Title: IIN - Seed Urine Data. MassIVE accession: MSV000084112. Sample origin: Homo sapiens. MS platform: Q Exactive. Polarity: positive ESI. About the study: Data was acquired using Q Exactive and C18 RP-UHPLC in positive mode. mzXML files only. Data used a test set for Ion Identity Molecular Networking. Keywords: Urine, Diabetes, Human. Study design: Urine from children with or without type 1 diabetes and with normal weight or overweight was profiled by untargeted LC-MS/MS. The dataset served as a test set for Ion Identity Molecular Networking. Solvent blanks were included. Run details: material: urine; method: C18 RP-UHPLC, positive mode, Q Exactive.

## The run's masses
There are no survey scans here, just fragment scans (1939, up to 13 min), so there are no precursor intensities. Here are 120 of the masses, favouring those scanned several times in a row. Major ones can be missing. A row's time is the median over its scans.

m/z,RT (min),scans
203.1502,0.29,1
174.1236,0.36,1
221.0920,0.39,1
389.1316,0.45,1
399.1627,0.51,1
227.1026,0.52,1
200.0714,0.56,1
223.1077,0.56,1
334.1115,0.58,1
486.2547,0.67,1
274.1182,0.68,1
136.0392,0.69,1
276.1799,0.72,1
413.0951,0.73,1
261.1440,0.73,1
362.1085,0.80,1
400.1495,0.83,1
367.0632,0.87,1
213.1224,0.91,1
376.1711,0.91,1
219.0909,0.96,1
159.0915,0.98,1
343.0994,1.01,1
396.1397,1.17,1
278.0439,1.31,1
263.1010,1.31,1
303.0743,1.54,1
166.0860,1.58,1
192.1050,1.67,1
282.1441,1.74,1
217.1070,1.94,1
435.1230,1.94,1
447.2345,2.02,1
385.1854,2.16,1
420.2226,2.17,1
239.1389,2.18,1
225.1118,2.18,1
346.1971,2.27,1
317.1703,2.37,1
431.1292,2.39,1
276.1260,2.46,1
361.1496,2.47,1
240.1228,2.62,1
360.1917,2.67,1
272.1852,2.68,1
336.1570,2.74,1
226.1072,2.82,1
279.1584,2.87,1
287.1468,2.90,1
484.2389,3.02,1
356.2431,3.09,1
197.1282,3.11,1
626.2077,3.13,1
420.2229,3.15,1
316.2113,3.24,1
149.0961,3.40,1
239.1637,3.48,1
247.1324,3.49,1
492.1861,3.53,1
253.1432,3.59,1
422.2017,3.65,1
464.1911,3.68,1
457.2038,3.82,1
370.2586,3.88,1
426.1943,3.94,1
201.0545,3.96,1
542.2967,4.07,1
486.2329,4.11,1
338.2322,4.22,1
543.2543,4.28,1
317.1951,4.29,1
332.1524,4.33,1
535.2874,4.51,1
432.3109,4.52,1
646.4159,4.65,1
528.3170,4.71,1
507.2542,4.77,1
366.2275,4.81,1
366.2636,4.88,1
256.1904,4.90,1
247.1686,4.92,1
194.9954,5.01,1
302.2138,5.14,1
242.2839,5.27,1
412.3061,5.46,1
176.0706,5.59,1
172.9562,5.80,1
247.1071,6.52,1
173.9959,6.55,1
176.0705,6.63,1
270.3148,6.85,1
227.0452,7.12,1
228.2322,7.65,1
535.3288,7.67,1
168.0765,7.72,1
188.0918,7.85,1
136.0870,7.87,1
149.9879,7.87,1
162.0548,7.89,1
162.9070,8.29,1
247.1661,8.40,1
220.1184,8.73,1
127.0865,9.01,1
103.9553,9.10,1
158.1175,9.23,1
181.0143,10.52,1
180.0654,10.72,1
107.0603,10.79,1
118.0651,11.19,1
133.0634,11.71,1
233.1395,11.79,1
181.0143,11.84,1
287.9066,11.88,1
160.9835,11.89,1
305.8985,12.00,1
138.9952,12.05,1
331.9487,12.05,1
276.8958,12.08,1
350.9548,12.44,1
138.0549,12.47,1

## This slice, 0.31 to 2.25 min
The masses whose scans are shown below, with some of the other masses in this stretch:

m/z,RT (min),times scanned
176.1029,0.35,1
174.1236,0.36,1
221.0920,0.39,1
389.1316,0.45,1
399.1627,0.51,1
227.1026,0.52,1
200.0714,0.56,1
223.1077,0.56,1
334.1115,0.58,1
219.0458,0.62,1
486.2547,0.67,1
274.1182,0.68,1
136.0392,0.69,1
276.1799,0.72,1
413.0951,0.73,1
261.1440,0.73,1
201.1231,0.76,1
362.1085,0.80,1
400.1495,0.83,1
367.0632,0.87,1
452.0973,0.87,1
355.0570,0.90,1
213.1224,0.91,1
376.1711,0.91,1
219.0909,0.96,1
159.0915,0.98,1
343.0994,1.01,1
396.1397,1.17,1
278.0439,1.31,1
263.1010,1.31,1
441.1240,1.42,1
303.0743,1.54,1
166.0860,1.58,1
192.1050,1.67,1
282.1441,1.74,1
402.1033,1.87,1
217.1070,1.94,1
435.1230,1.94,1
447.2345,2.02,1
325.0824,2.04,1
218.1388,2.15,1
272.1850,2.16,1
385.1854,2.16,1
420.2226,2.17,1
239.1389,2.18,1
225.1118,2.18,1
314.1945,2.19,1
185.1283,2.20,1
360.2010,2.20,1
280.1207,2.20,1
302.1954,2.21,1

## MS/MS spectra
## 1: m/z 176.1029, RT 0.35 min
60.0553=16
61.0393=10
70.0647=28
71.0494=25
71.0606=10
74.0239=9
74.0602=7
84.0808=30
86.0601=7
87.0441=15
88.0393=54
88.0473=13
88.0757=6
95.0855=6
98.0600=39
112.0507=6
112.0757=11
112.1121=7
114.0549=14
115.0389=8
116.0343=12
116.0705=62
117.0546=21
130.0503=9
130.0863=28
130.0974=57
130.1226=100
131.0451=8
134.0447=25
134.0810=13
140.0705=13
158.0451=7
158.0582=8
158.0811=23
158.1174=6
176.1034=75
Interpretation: Likely formula C6H13N3O3 ([M+H]+, ion C6H14N3O3+).
Candidates for C6H13N3O3 [M+H]+, with the chance of each: 5-Guanidino-2-hydroxypentanoic acid, N=C(N)NCCCC(O)C(=O)O: 35%; something else: 65%
Peaks: m/z 70.0647 C4H8N+; m/z 71.0494 C4H7O+; m/z 71.0606 C3H7N2+; m/z 74.0239 C2H4NO2+; m/z 74.0602 C3H8NO+; m/z 84.0808 C5H10N+ (loss of CH4N2O3); m/z 86.0601 C4H8NO+ (loss of C2H6N2O2); m/z 87.0441 C4H7O2+ (loss of C2H7N3O); m/z 88.0393 C3H6NO2+ (loss of C3H8N2O); m/z 88.0757 C4H10NO+ (loss of C2H4N2O2); m/z 98.0600 C5H8NO+ (loss of CH6N2O2); m/z 112.0507 C4H6N3O+; m/z 114.0549 C5H8NO2+ (loss of CH6N2O); m/z 115.0389 C5H7O3+ (loss of CH7N3); m/z 116.0343 C4H6NO3+ (loss of C2H8N2); m/z 116.0705 C5H10NO2+ (loss of CH4N2O); m/z 117.0546 C5H9O3+ (loss of CH5N3); m/z 130.0503 C5H8NO3+ (loss of CH6N2); m/z 130.0974 C5H12N3O+ (loss of CH2O2); m/z 131.0451 C4H7N2O3+ (loss of C2H7N); m/z 134.0810 C5H12NO3+ (loss of CH2N2); m/z 176.1034 precursor

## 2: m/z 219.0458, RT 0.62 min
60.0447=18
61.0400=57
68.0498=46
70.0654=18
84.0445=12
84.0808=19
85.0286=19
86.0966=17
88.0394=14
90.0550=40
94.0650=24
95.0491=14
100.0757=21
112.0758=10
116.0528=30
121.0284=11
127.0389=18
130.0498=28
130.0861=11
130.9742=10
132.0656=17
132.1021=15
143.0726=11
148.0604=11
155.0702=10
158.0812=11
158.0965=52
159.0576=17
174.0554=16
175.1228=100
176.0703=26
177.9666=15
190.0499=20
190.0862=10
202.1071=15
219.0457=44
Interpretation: Low-mass fragments fit 95.0491 C6H7O+.

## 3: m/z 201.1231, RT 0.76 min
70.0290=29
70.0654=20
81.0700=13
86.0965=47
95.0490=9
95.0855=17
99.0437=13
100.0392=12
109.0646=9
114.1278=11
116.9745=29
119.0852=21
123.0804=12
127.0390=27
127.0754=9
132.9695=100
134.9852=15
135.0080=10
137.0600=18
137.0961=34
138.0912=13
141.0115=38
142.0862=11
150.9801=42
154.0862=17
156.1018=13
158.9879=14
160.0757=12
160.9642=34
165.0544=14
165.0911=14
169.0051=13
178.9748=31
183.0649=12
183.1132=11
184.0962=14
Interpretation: Tentative composition C9H17N2O3+.

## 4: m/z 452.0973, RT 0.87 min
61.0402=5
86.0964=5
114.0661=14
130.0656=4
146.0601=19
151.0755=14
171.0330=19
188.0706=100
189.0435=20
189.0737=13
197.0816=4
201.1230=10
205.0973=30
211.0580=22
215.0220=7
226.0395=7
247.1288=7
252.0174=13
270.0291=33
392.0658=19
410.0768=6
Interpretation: Tentative formulas, best first: C15H24N3O9P2+ 0.13. Low-mass fragments fit 114.0661 C4H8N3O+.

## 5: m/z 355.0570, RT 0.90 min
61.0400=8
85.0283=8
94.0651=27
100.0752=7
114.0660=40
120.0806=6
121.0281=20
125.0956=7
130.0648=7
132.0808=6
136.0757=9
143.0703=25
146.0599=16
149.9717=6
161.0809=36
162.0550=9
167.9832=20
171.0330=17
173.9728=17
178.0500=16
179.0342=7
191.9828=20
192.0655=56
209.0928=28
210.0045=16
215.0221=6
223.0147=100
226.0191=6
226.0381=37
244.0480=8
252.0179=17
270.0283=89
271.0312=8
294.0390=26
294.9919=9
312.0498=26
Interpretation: Tentative composition C12H16N2NaO7S+. Another ion of the same compound would help confirm this.
Peaks: m/z 85.0283 C4H5O2+; m/z 94.0651 C6H8N+; m/z 100.0752 C5H10NO+; m/z 120.0806 C8H10N+; m/z 121.0281 C7H5O2+; m/z 125.0956 C8H13O+; m/z 130.0648 C9H8N+; m/z 132.0808 C9H10N+; m/z 136.0757 C8H10NO+; m/z 143.0703 C7H11O3+; m/z 146.0599 C9H8NO+; m/z 161.0809 C7H13O4+; m/z 162.0550 C9H8NO2+; m/z 171.0330 C4H11O5S+; m/z 173.9728 C4H2N2O4S+•; m/z 178.0500 C9H8NO3+; m/z 179.0342 C9H7O4+; m/z 191.9828 C4H4N2O5S+•; m/z 192.0655 C10H10NO3+; m/z 209.0928 C10H13N2O3+; m/z 210.0045 C3H9NNaO6S+; m/z 215.0221 C5H11O7S+; m/z 223.0147 C7H8N2NaO3S+; m/z 226.0381 C6H12NO6S+; m/z 244.0480 C6H14NO7S+; m/z 252.0179 C7H10NO7S+; m/z 270.0283 C8H11N2NaO5S+•; m/z 312.0498 C11H15NNaO6S+ (loss of HNCO)

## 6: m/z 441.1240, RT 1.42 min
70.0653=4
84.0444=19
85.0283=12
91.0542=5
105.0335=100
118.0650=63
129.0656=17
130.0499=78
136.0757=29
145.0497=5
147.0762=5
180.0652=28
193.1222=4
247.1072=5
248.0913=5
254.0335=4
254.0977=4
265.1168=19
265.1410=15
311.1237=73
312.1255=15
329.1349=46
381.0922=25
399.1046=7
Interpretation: Tentative formulas, best first: C17H21N4O10+ 0.47. Low-mass fragments fit 147.0762 C5H11N2O3+, 136.0757 C8H10NO+, 130.0499 C5H8NO3+, 129.0656 C5H9N2O2+, 118.0650 C8H8N+, 91.0542 C7H7+, 85.0283 C4H5O2+, 84.0444 C4H6NO+. Often a marker: 136.0757 (tyrosine immonium), 84.0444 (glutamate or glutamine fragment); isomers are possible.

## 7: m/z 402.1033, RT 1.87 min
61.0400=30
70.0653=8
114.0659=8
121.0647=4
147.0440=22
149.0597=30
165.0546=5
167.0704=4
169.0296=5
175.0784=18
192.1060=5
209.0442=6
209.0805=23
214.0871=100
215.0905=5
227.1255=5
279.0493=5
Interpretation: Low-mass fragments fit 114.0659 C4H8N3O+, 70.0653 C4H8N+.

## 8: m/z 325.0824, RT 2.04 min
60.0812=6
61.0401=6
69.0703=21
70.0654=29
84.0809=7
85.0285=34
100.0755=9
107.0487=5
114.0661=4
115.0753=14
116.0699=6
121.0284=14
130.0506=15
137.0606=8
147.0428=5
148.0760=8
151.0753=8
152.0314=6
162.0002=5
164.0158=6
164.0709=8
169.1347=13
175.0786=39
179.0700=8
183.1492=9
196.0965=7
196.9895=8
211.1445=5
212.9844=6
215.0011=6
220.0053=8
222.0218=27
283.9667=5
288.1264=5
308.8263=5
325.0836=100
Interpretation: Likely formula C12H18N2O5S ([M+Na]+, ion C12H18N2NaO5S+). Likely class: Carboxylic acids and derivatives. Another ion of the same compound would help confirm this.
Peaks: m/z 60.0812 C3H10N+; m/z 69.0703 C5H9+; m/z 70.0654 C4H8N+; m/z 84.0809 C5H10N+; m/z 85.0285 C4H5O2+; m/z 100.0755 C5H10NO+; m/z 107.0487 C7H7O+; m/z 115.0753 C6H11O2+; m/z 116.0699 C5H10NO2+; m/z 121.0284 C7H5O2+; m/z 130.0506 C5H8NO3+; m/z 137.0606 C8H9O2+; m/z 148.0760 C9H10NO+; m/z 151.0753 C9H11O2+; m/z 152.0314 C5H7NNaO3+; m/z 164.0158 C8H6NOS+; m/z 164.0709 C9H10NO2+; m/z 175.0786 C8H15O2S+; m/z 179.0700 C10H11O3+; m/z 196.0965 C10H14NO3+; m/z 196.9895 C8H5O4S+; m/z 212.9844 C8H5O5S+; m/z 215.0011 C8H7O5S+; m/z 220.0053 C10H6NO3S+; m/z 222.0218 C10H8NO3S+; m/z 325.0836 precursor

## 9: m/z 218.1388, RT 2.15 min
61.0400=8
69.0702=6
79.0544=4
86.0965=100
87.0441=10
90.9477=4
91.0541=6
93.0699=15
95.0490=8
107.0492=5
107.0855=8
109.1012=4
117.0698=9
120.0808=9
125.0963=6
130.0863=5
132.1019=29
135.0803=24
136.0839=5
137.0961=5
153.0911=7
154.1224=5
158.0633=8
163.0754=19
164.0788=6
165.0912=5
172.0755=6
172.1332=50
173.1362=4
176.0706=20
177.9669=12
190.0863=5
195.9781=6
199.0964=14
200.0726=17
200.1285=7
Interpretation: The ion is C10H20NO4+. Likely class: Carboxylic acids and derivatives.
Peaks: m/z 69.0702 C5H9+; m/z 79.0544 C6H7+; m/z 86.0965 C5H12N+; m/z 87.0441 C4H7O2+; m/z 91.0541 C7H7+; m/z 93.0699 C7H9+; m/z 95.0490 C6H7O+; m/z 107.0492 C7H7O+; m/z 107.0855 C8H11+; m/z 109.1012 C8H13+; m/z 117.0698 C9H9+; m/z 120.0808 C8H10N+; m/z 125.0963 C8H13O+ (loss of C2H7NO3); m/z 130.0863 C6H12NO2+ (loss of C4H8O2); m/z 132.1019 C6H14NO2+ (loss of C4H6O2); m/z 135.0803 C9H11O+; m/z 137.0961 C9H13O+; m/z 153.0911 C9H13O2+; m/z 154.1224 C9H16NO+ (loss of CH2O2 + H2O); m/z 165.0912 C10H13O2+ (loss of 2 H2O + NH3); m/z 172.1332 C9H18NO2+ (loss of CH2O2); m/z 200.1285 C10H18NO3+ (loss of H2O)

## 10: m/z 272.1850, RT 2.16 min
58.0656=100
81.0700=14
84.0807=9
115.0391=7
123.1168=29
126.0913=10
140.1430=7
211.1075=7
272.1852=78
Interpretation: Likely formula C14H25NO4 ([M+H]+, ion C14H26NO4+).
Candidates for C14H25NO4 [M+H]+, with the chance of each: COC(=O)CCC(=O)OC1CC(C)(C)NC(C)(C)C1: 25%; CC1(C)CC(OC(=O)CCCC(=O)O)CC(C)(C)N1: 23%; CC(CC(=O)OC1CC(C)(C)NC(C)(C)C1)C(=O)O: 4%; something else: 48%
Peaks: m/z 58.0656 C3H8N+; m/z 81.0700 C6H9+; m/z 84.0807 C5H10N+; m/z 115.0391 C5H7O3+; m/z 123.1168 C9H15+; m/z 126.0913 C7H12NO+; m/z 140.1430 C9H18N+; m/z 272.1852 precursor

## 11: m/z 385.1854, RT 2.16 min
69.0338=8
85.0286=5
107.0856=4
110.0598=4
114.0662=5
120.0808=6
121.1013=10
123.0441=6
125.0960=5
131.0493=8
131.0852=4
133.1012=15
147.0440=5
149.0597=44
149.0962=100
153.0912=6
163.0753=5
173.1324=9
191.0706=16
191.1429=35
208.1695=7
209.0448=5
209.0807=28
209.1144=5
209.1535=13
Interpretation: Likely formula C19H28O8 ([M+H]+, ion C19H29O8+).
Peaks: m/z 69.0338 C4H5O+; m/z 85.0286 C4H5O2+; m/z 107.0856 C8H11+; m/z 121.1013 C9H13+; m/z 123.0441 C7H7O2+; m/z 125.0960 C8H13O+; m/z 131.0493 C9H7O+; m/z 131.0852 C10H11+; m/z 133.1012 C10H13+; m/z 147.0440 C9H7O2+; m/z 149.0597 C9H9O2+; m/z 149.0962 C10H13O+; m/z 153.0912 C9H13O2+; m/z 163.0753 C10H11O2+; m/z 173.1324 C13H17+; m/z 191.0706 C11H11O3+; m/z 191.1429 C13H19O+; m/z 209.0448 C10H9O5+; m/z 209.0807 C11H13O4+; m/z 209.1535 C13H21O2+

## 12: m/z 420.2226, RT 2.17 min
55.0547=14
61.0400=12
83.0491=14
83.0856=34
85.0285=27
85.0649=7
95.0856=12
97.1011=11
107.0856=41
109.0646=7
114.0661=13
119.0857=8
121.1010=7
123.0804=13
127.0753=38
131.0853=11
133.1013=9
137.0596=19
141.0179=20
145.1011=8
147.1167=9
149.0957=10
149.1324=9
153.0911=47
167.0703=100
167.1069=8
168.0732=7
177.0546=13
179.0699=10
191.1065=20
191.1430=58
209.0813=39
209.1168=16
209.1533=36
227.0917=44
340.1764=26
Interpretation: The ion is C19H34NO9+.
Peaks: m/z 55.0547 C4H7+; m/z 83.0491 C5H7O+; m/z 83.0856 C6H11+; m/z 85.0285 C4H5O2+; m/z 85.0649 C5H9O+; m/z 95.0856 C7H11+; m/z 97.1011 C7H13+; m/z 107.0856 C8H11+; m/z 109.0646 C7H9O+; m/z 119.0857 C9H11+; m/z 121.1010 C9H13+; m/z 123.0804 C8H11O+; m/z 127.0753 C7H11O2+; m/z 131.0853 C10H11+; m/z 133.1013 C10H13+; m/z 137.0596 C8H9O2+; m/z 141.0179 C6H5O4+; m/z 145.1011 C11H13+; m/z 147.1167 C11H15+; m/z 149.0957 C10H13O+; m/z 149.1324 C11H17+; m/z 153.0911 C9H13O2+; m/z 167.0703 C9H11O3+; m/z 167.1069 C10H15O2+; m/z 177.0546 C10H9O3+; m/z 179.0699 C10H11O3+; m/z 191.1065 C12H15O2+; m/z 191.1430 C13H19O+; m/z 209.0813 C11H13O4+; m/z 209.1168 C12H17O3+; m/z 209.1533 C13H21O2+; m/z 227.0917 C11H15O5+; m/z 340.1764 C17H26NO6+

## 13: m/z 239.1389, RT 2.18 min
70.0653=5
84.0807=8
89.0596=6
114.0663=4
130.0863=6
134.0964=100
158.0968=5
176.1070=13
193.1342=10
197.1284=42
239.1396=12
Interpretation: Likely formula C12H18N2O3 ([M+H]+, ion C12H19N2O3+).
Candidates for C12H18N2O3 [M+H]+, with the chance of each: CC(=O)NC(CCCCn1cccc1)C(=O)O (in silico): 13%; CC(=O)c1cccn1CCCCC(N)C(=O)O (in silico): 6%; something else: 81%
Peaks: m/z 70.0653 C4H8N+; m/z 84.0807 C5H10N+; m/z 130.0863 C6H12NO2+; m/z 134.0964 C9H12N+; m/z 158.0968 C11H12N+; m/z 176.1070 C11H14NO+ (loss of CH5NO2); m/z 193.1342 C11H17N2O+ (loss of CH2O2); m/z 197.1284 C10H17N2O2+ (loss of C2H2O); m/z 239.1396 precursor

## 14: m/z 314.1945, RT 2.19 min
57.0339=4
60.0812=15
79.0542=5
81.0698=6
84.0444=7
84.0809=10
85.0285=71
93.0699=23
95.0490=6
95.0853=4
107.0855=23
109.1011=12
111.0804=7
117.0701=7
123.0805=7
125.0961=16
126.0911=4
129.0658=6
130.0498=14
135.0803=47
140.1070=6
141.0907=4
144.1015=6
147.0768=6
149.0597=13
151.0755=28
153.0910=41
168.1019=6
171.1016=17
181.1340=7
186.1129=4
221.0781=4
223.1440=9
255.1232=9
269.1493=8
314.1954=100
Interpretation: CAR 9:2;O, C16H27NO5, [M+H]+; acylcarnitine by its class-specific fragments. The places of the oxygens and of any double bond are not determined.
Peaks: m/z 57.0339 C3H5O+; m/z 60.0812 C3H10N+; m/z 79.0542 C6H7+; m/z 81.0698 C6H9+; m/z 84.0444 C4H6NO+; m/z 84.0809 C5H10N+; m/z 85.0285 C4H5O2+; m/z 93.0699 C7H9+; m/z 95.0490 C6H7O+; m/z 95.0853 C7H11+; m/z 107.0855 C8H11+; m/z 109.1011 C8H13+; m/z 111.0804 C7H11O+; m/z 117.0701 C9H9+; m/z 123.0805 C8H11O+; m/z 125.0961 C8H13O+; m/z 126.0911 C7H12NO+; m/z 130.0498 C5H8NO3+; m/z 135.0803 C9H11O+; m/z 140.1070 C8H14NO+; m/z 141.0907 C8H13O2+; m/z 144.1015 C7H14NO2+; m/z 149.0597 C9H9O2+; m/z 151.0755 C9H11O2+; m/z 153.0910 C9H13O2+; m/z 168.1019 C9H14NO2+; m/z 171.1016 C9H15O3+; m/z 186.1129 C9H16NO3+; m/z 255.1232 C13H19O5+ (loss of C3H9N); m/z 314.1954 precursor

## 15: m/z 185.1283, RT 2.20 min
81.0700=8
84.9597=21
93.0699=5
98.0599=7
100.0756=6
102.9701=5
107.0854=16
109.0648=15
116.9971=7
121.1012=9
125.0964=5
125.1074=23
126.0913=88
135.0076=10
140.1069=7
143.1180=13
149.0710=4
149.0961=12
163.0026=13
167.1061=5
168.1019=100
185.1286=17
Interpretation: The ion is C9H17N2O2+.
Peaks: m/z 81.0700 C6H9+; m/z 93.0699 C7H9+ (loss of C2H8N2O2); m/z 98.0599 C5H8NO+ (loss of C4H9NO); m/z 100.0756 C5H10NO+ (loss of C4H7NO); m/z 107.0854 C8H11+ (loss of CH6N2O2); m/z 109.0648 C7H9O+ (loss of C2H8N2O); m/z 125.0964 C8H13O+ (loss of CH4N2O); m/z 125.1074 C7H13N2+ (loss of C2H4O2); m/z 126.0913 C7H12NO+ (loss of C2H5NO); m/z 140.1069 C8H14NO+ (loss of CH3NO); m/z 143.1180 C7H15N2O+ (loss of C2H2O); m/z 168.1019 C9H14NO2+ (loss of NH3); m/z 185.1286 precursor

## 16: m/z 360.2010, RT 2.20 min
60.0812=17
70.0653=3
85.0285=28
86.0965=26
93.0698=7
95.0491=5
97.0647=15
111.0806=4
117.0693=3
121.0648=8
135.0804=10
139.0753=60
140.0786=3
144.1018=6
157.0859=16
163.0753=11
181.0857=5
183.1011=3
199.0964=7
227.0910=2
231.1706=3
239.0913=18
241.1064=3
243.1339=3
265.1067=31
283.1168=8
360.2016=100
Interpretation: Likely formula C17H29NO7 ([M+H]+, ion C17H30NO7+). Likely class: Fatty Acyls.
Peaks: m/z 60.0812 C3H10N+; m/z 70.0653 C4H8N+; m/z 85.0285 C4H5O2+; m/z 86.0965 C5H12N+; m/z 93.0698 C7H9+; m/z 95.0491 C6H7O+; m/z 97.0647 C6H9O+; m/z 111.0806 C7H11O+; m/z 117.0693 C9H9+; m/z 121.0648 C8H9O+; m/z 135.0804 C9H11O+; m/z 139.0753 C8H11O2+; m/z 144.1018 C7H14NO2+; m/z 157.0859 C8H13O3+; m/z 163.0753 C10H11O2+; m/z 181.0857 C10H13O3+; m/z 183.1011 C10H15O3+; m/z 199.0964 C10H15O4+; m/z 227.0910 C11H15O5+; m/z 241.1064 C12H17O5+; m/z 265.1067 C14H17O5+; m/z 283.1168 C14H19O6+; m/z 360.2016 precursor

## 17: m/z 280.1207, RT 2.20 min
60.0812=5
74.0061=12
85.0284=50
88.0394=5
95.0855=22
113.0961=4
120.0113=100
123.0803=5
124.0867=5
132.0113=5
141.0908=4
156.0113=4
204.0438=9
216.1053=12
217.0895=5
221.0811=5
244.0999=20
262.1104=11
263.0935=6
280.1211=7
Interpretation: Likely formula C11H21NO5S ([M+H]+, ion C11H22NO5S+). Likely class: Carboxylic acids and derivatives.
Candidates for C11H21NO5S [M+H]+, with the chance of each: CCCCCC(O)C(SCC(N)C(=O)O)C(=O)O (in silico): 15%; something else: 85%
Peaks: m/z 60.0812 C3H10N+; m/z 74.0061 C2H4NS+; m/z 85.0284 C4H5O2+; m/z 88.0394 C3H6NO2+; m/z 95.0855 C7H11+; m/z 113.0961 C7H13O+; m/z 120.0113 C3H6NO2S+; m/z 123.0803 C8H11O+; m/z 132.0113 C4H6NO2S+; m/z 141.0908 C8H13O2+; m/z 216.1053 C10H18NO2S+ (loss of CH2O2 + H2O); m/z 217.0895 C10H17O3S+ (loss of CH5NO2); m/z 244.0999 C11H18NO3S+ (loss of 2 H2O); m/z 262.1104 C11H20NO4S+ (loss of H2O); m/z 263.0935 C11H19O5S+ (loss of NH3); m/z 280.1211 precursor

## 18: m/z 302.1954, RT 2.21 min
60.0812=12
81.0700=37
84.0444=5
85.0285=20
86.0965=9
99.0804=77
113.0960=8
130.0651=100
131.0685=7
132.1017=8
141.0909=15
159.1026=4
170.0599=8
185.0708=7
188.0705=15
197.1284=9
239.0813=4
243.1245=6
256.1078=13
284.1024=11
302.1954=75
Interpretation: Likely formula C15H27NO5 ([M+H]+, ion C15H28NO5+).
Peaks: m/z 60.0812 C3H10N+; m/z 81.0700 C6H9+; m/z 84.0444 C4H6NO+; m/z 85.0285 C4H5O2+; m/z 86.0965 C5H12N+; m/z 99.0804 C6H11O+; m/z 113.0960 C7H13O+; m/z 130.0651 C9H8N+; m/z 132.1017 C6H14NO2+; m/z 141.0909 C8H13O2+; m/z 302.1954 precursor

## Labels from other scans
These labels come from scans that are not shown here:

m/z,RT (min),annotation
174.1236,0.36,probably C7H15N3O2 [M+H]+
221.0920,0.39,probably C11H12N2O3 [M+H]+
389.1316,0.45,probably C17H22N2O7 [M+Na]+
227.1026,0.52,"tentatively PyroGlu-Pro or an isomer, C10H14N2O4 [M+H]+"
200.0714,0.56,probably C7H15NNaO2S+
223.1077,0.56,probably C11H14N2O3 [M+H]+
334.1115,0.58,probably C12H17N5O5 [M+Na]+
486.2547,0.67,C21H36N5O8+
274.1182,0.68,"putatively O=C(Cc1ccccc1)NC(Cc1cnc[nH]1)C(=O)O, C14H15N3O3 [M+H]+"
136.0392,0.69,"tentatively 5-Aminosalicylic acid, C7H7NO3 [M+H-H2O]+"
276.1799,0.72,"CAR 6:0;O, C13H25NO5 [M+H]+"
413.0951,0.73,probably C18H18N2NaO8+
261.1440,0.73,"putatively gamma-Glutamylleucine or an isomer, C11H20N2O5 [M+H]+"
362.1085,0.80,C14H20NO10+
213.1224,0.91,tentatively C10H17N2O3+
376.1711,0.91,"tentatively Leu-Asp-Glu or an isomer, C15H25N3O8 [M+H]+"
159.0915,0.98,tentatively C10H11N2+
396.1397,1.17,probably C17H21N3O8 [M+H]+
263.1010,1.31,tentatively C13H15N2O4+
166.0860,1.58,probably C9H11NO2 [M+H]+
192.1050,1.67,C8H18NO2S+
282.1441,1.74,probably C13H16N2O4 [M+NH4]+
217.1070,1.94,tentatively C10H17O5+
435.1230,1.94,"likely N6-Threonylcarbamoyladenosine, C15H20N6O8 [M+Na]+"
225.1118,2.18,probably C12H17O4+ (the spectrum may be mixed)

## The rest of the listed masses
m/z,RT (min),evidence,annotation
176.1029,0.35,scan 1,probably C6H13N3O3 [M+H]+
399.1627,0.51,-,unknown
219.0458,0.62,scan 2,unknown
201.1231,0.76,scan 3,tentatively C9H17N2O3+
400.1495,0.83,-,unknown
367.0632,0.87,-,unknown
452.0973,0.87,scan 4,unknown
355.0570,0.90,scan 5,tentatively C12H16N2NaO7S+
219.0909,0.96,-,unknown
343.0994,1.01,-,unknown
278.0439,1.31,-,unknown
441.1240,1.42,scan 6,unknown
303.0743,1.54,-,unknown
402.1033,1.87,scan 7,unknown
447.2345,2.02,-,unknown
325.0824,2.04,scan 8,probably C12H18N2O5S [M+Na]+
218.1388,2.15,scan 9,C10H20NO4+
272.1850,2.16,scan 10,probably C14H25NO4 [M+H]+
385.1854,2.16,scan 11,probably C19H28O8 [M+H]+
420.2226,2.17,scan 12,C19H34NO9+
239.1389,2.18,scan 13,probably C12H18N2O3 [M+H]+
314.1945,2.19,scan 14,"CAR 9:2;O, C16H27NO5 [M+H]+"
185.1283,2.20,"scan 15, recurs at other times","C9H17N2O2+ (perhaps background, or a peak's tail)"
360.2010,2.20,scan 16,probably C17H29NO7 [M+H]+
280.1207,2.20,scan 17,probably C11H21NO5S [M+H]+
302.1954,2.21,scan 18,probably C15H27NO5 [M+H]+